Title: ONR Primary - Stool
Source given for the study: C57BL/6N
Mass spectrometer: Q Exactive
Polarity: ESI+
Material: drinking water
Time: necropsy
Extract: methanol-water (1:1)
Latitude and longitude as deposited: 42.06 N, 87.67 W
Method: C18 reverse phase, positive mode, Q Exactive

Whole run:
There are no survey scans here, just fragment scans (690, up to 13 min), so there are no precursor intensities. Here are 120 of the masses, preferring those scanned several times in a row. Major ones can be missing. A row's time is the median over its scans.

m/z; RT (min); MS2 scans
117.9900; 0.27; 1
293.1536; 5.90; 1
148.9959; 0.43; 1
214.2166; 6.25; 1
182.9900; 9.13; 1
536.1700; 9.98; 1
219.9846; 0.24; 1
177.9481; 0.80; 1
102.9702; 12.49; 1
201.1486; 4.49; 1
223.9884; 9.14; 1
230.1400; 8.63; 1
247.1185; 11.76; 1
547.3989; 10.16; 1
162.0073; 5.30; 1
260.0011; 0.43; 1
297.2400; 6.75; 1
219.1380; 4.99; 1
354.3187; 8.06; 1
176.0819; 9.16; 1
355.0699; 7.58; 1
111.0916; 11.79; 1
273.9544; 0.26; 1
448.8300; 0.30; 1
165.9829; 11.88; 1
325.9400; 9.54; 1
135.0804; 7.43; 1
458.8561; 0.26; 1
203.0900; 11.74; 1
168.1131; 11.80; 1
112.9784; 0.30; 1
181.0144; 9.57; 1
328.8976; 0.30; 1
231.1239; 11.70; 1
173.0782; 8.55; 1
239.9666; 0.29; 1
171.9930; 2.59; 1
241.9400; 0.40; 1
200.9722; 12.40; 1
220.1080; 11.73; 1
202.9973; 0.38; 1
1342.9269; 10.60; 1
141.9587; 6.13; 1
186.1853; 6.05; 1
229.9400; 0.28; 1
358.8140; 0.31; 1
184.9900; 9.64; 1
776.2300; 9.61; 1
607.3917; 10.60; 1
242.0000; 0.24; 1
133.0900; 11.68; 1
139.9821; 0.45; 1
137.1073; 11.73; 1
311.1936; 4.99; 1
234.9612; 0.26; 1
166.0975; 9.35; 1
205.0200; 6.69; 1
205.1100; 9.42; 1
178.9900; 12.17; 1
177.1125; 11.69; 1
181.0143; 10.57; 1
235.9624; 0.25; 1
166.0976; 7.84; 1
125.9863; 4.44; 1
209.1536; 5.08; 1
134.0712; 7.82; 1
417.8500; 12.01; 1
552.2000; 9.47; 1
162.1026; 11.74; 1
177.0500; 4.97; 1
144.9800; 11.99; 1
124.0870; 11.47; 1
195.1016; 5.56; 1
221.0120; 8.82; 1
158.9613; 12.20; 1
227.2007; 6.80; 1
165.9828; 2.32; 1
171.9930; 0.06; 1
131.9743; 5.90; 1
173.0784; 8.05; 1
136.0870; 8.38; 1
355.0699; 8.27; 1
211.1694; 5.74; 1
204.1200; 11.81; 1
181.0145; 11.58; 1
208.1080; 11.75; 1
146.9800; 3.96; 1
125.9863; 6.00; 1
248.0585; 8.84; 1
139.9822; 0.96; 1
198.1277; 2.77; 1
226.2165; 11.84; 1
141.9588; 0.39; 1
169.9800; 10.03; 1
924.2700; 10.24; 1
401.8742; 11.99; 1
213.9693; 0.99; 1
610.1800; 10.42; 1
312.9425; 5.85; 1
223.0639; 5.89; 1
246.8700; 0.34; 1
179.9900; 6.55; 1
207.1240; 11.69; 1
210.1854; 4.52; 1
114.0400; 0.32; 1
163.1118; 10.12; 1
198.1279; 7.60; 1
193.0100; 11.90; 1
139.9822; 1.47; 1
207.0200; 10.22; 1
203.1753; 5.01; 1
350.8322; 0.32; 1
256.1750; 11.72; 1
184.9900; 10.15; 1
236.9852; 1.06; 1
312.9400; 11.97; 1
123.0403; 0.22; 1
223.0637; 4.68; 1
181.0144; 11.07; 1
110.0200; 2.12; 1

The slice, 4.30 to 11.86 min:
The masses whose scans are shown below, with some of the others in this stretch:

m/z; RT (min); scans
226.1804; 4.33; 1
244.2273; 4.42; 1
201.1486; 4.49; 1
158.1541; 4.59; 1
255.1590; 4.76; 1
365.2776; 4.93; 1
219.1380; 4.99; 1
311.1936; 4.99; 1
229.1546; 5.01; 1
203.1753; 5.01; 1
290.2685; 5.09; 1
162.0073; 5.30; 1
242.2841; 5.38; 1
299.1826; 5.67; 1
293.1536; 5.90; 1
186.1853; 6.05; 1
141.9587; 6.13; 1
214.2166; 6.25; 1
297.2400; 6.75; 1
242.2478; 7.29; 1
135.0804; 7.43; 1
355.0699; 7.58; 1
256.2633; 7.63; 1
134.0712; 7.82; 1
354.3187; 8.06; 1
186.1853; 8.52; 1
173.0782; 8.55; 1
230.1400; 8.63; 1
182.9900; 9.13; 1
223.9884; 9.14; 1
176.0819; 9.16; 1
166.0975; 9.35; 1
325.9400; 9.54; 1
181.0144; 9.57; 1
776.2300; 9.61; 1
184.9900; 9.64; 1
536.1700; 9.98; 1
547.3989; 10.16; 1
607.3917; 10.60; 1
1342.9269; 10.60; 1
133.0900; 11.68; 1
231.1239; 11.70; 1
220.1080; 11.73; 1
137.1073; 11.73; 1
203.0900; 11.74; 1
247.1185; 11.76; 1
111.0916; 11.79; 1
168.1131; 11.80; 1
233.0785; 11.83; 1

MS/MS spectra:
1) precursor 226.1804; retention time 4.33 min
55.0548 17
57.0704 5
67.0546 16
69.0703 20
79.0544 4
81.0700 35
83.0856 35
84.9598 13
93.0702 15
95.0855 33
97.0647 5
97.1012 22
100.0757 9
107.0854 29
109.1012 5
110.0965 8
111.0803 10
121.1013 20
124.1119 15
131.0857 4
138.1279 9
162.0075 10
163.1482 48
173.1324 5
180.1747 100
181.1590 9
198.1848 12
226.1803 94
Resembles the [M+H-H2O]+ spectrum of FA 13:1;O2 (m/z 227.1642); the precursor differs by +HN -O. Ion formula C13H24NO2+. Likely change: O replaced by NH (such as acid to amide). The formula is firmer than the structure.
Peak formulas, by exact mass:
55.0548 = C4H7+
57.0704 = C4H9+
67.0546 = C5H7+
69.0703 = C5H9+
79.0544 = C6H7+
81.0700 = C6H9+
83.0856 = C6H11+
93.0702 = C7H9+
95.0855 = C7H11+
97.0647 = C6H9O+
97.1012 = C7H13+
100.0757 = C5H10NO+
107.0854 = C8H11+
109.1012 = C8H13+
110.0965 = C7H12N+
111.0803 = C7H11O+
121.1013 = C9H13+
124.1119 = C8H14N+
138.1279 = C9H16N+ (loss of C4H8O2)
163.1482 = C12H19+ (loss of CH5NO2)
180.1747 = C12H22N+ (loss of CH2O2)
181.1590 = C12H21O+ (loss of CH3NO)
226.1803 = C13H24NO2+ (precursor)

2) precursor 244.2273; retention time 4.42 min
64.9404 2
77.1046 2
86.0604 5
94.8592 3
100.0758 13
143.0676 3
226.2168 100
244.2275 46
Likely formula C14H29NO2 ([M+H]+, ion C14H30NO2+).
Peak formulas, by exact mass:
86.0604 = C4H8NO+
100.0758 = C5H10NO+
226.2168 = C14H28NO+ (loss of H2O)
244.2275 = C14H30NO2+ (precursor)

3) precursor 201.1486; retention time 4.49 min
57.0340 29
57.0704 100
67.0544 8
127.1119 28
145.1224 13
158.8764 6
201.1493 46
Ion formula C11H21O3+; adduct and structure open.
Peak formulas, by exact mass:
57.0340 = C3H5O+
57.0704 = C4H9+
67.0544 = C5H7+
127.1119 = C8H15O+ (loss of C3H6O2)
145.1224 = C8H17O2+ (loss of C3H4O)
201.1493 = C11H21O3+ (precursor)

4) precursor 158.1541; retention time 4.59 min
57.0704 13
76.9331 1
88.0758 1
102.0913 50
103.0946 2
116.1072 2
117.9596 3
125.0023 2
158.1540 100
Likely formula C9H19NO ([M+H]+, ion C9H20NO+).
Peak formulas, by exact mass:
57.0704 = C4H9+
102.0913 = C5H12NO+ (loss of C4H8)
158.1540 = C9H20NO+ (precursor)

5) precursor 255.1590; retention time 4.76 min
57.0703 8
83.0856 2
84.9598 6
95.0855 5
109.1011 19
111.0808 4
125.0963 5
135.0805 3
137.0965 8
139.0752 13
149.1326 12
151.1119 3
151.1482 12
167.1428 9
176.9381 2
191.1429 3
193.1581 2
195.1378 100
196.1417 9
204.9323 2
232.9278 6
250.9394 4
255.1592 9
Likely formula C14H22O4 ([M+H]+, ion C14H23O4+).
Peak formulas, by exact mass:
57.0703 = C4H9+
95.0855 = C7H11+
109.1011 = C8H13+
111.0808 = C7H11O+
125.0963 = C8H13O+
137.0965 = C9H13O+
139.0752 = C8H11O2+
149.1326 = C11H17+
151.1482 = C11H19+
167.1428 = C11H19O+ (loss of C3H4O3)
195.1378 = C12H19O2+ (loss of C2H4O2)
255.1592 = C14H23O4+ (precursor)

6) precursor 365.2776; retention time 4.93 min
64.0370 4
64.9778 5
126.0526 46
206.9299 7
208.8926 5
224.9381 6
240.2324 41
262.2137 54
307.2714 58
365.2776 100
[M+Na]+ of C19H38N2O3: Lauramidopropyl betaine, CCCCCCCCCCCC(=O)NCCC[N+](C)(C)CC(=O)[O-], or an isomer much like it. Likely class: Carboxylic acids and derivatives.
Peak formulas, by exact mass:
126.0526 = C4H9NNaO2+
240.2324 = C15H30NO+
262.2137 = C15H29NNaO+
307.2714 = C17H36N2NaO+ (loss of C2H2O2)
365.2776 = C19H38N2NaO3+ (precursor)

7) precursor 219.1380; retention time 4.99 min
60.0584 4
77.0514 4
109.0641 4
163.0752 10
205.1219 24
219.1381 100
Ion formula C14H19O2+; adduct and structure open.
Peak formulas, by exact mass:
109.0641 = C7H9O+
163.0752 = C10H11O2+ (loss of C4H8)
205.1219 = C13H17O2+ (loss of CH2)
219.1381 = C14H19O2+ (precursor)
Chance of each structure:
8,8-dimethyl-3,4,9,10-tetrahydro-2H-pyrano[2,3-f]chromene, CC1(C)CCc2c(ccc3c2OCCC3)O1 as [M+H]+ (0.08)
2-methoxy-2,5,7,8-tetramethyl-3,4-dihydrochromen-6-ol, COC1(C)CCc2c(C)c(O)c(C)c(C)c2O1 as [M+H-H2O]+ (0.04)
2,2,7-trimethyl-5,8-dimethylidene-3,4-dihydrochromen-6-ol, C=c1c(O)c(C)c(=C)c2c1CCC(C)(C)O2 as [M+H]+ (0.03)
something else (0.85)

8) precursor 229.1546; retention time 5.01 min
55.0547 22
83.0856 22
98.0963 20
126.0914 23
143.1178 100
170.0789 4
Likely formula C11H20N2O3 ([M+H]+, ion C11H21N2O3+).
Peak formulas, by exact mass:
55.0547 = C4H7+
83.0856 = C6H11+
98.0963 = C6H12N+
126.0914 = C7H12NO+
143.1178 = C7H15N2O+ (loss of C4H6O2)

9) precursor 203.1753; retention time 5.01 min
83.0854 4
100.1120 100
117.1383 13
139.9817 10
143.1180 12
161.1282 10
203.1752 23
Likely formula C10H22N2O2 ([M+H]+, ion C10H23N2O2+).
Peak formulas, by exact mass:
100.1120 = C6H14N+
117.1383 = C6H17N2+ (loss of C4H6O2)
143.1180 = C7H15N2O+ (loss of C3H8O)
161.1282 = C7H17N2O2+ (loss of C3H6)
203.1752 = C10H23N2O2+ (precursor)
Chance of each structure for C10H22N2O2 [M+H]+:
propan-2-yl N-(6-aminohexyl)carbamate, CC(C)OC(=O)NCCCCCCN (0.34)
something else (0.66)

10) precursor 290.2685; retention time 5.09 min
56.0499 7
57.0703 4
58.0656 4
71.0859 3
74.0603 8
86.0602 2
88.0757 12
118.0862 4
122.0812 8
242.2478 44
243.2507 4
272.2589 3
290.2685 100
Ion formula C16H36NO3+; adduct and structure open. Likely class: Organonitrogen compounds.
Peak formulas, by exact mass:
56.0499 = C3H6N+
57.0703 = C4H9+
58.0656 = C3H8N+
71.0859 = C5H11+
74.0603 = C3H8NO+
86.0602 = C4H8NO+
88.0757 = C4H10NO+
118.0862 = C5H12NO2+
122.0812 = C4H12NO3+
242.2478 = C15H32NO+ (loss of CH4O2)
272.2589 = C16H34NO2+ (loss of H2O)
290.2685 = C16H36NO3+ (precursor)

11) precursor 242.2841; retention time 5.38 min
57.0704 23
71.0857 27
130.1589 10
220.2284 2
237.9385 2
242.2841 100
Ion formula C16H36N+; adduct and structure open. Likely class: Organonitrogen compounds.
Peak formulas, by exact mass:
57.0704 = C4H9+
71.0857 = C5H11+
130.1589 = C8H20N+
242.2841 = C16H36N+ (precursor)

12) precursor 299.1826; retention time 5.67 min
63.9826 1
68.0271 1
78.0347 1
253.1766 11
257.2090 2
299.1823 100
Ion formula C14H28NaO5+; adduct and structure open. This ion alone may not settle the call.
Peak formulas, by exact mass:
253.1766 = C13H26NaO3+ (loss of CH2O2)
299.1823 = C14H28NaO5+ (precursor)

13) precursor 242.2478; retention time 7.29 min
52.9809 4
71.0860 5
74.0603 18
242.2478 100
Ion formula C15H32NO+; adduct and structure open.
Peak formulas, by exact mass:
71.0860 = C5H11+
74.0603 = C3H8NO+
242.2478 = C15H32NO+ (precursor)
Chance of each structure for C15H31NO [M+H]+:
octapinol, CCCC(CCC)CC1CCN(CCO)CC1 (0.14)
N-tridecylacetamide, CCCCCCCCCCCCCNC(C)=O (0.03)
something else (0.83)

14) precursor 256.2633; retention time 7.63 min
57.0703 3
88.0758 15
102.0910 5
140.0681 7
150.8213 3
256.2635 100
Likely formula C16H33NO ([M+H]+, ion C16H34NO+).
Peak formulas, by exact mass:
57.0703 = C4H9+
88.0758 = C4H10NO+
102.0910 = C5H12NO+
256.2635 = C16H34NO+ (precursor)
Chance of each structure for C16H33NO [M+H]+:
4-Dodecylmorpholine, CCCCCCCCCCCCN1CCOCC1 (0.40)
Palmitamide, CCCCCCCCCCCCCCCC(N)=O (0.12)
something else (0.48)

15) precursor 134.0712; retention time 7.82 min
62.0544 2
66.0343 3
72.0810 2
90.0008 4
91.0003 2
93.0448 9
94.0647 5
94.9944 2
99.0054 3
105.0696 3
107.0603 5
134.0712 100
Ion formula C7H8N3+; adduct and structure open.
Peak formulas, by exact mass:
66.0343 = C4H4N+ (loss of C3H4N2)
93.0448 = C5H5N2+ (loss of C2H3N)
94.0647 = C6H8N+ (loss of CN2)
107.0603 = C6H7N2+ (loss of HCN)
134.0712 = C7H8N3+ (precursor)

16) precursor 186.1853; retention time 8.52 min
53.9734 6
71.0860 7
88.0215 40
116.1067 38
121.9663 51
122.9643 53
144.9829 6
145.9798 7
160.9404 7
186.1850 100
Likely formula C11H23NO ([M+H]+, ion C11H24NO+).

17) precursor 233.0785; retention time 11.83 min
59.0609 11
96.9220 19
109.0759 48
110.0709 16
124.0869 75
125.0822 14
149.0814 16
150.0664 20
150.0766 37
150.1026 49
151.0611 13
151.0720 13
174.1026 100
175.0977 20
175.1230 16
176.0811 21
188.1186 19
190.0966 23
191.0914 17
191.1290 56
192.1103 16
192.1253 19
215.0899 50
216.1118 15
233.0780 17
Formula: undetermined. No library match.

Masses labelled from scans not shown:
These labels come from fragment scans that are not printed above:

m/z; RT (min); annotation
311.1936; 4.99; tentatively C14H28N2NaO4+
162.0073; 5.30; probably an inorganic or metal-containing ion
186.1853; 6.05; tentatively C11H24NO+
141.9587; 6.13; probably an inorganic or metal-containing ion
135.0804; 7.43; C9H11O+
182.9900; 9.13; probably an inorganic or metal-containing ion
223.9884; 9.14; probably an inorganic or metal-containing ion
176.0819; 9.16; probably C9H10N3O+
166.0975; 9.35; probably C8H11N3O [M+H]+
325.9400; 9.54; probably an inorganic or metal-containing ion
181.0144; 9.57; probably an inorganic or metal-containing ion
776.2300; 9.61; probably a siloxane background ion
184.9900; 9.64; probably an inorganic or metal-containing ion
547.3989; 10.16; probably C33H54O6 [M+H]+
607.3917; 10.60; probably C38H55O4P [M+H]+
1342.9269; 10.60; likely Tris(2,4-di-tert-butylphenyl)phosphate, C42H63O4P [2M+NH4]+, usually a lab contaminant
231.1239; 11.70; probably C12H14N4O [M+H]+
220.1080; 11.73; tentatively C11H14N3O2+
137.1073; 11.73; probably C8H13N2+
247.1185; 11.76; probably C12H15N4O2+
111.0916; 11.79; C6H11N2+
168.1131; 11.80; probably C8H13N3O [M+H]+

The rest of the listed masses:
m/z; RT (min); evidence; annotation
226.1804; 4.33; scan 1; C13H24NO2+
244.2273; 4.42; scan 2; probably C14H29NO2 [M+H]+
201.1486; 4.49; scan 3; C11H21O3+
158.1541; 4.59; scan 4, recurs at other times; probably C9H19NO [M+H]+ (perhaps background, or a peak's tail)
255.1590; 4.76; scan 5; probably C14H22O4 [M+H]+
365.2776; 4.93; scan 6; Lauramidopropyl betaine or an isomer, C19H38N2O3 [M+Na]+, usually a lab contaminant
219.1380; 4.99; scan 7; C14H19O2+
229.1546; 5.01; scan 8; probably C11H20N2O3 [M+H]+
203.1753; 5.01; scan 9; probably C10H22N2O2 [M+H]+
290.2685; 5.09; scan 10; C16H36NO3+
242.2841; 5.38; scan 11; C16H36N+
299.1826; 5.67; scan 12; probably C14H28NaO5+
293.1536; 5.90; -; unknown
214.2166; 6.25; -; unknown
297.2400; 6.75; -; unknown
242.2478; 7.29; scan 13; C15H32NO+
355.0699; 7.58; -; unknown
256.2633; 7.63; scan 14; probably C16H33NO [M+H]+
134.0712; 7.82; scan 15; C7H8N3+
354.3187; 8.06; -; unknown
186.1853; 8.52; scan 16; probably C11H23NO [M+H]+
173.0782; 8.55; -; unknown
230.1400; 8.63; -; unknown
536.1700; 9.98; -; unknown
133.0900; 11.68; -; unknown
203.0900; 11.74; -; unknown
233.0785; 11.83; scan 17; unknown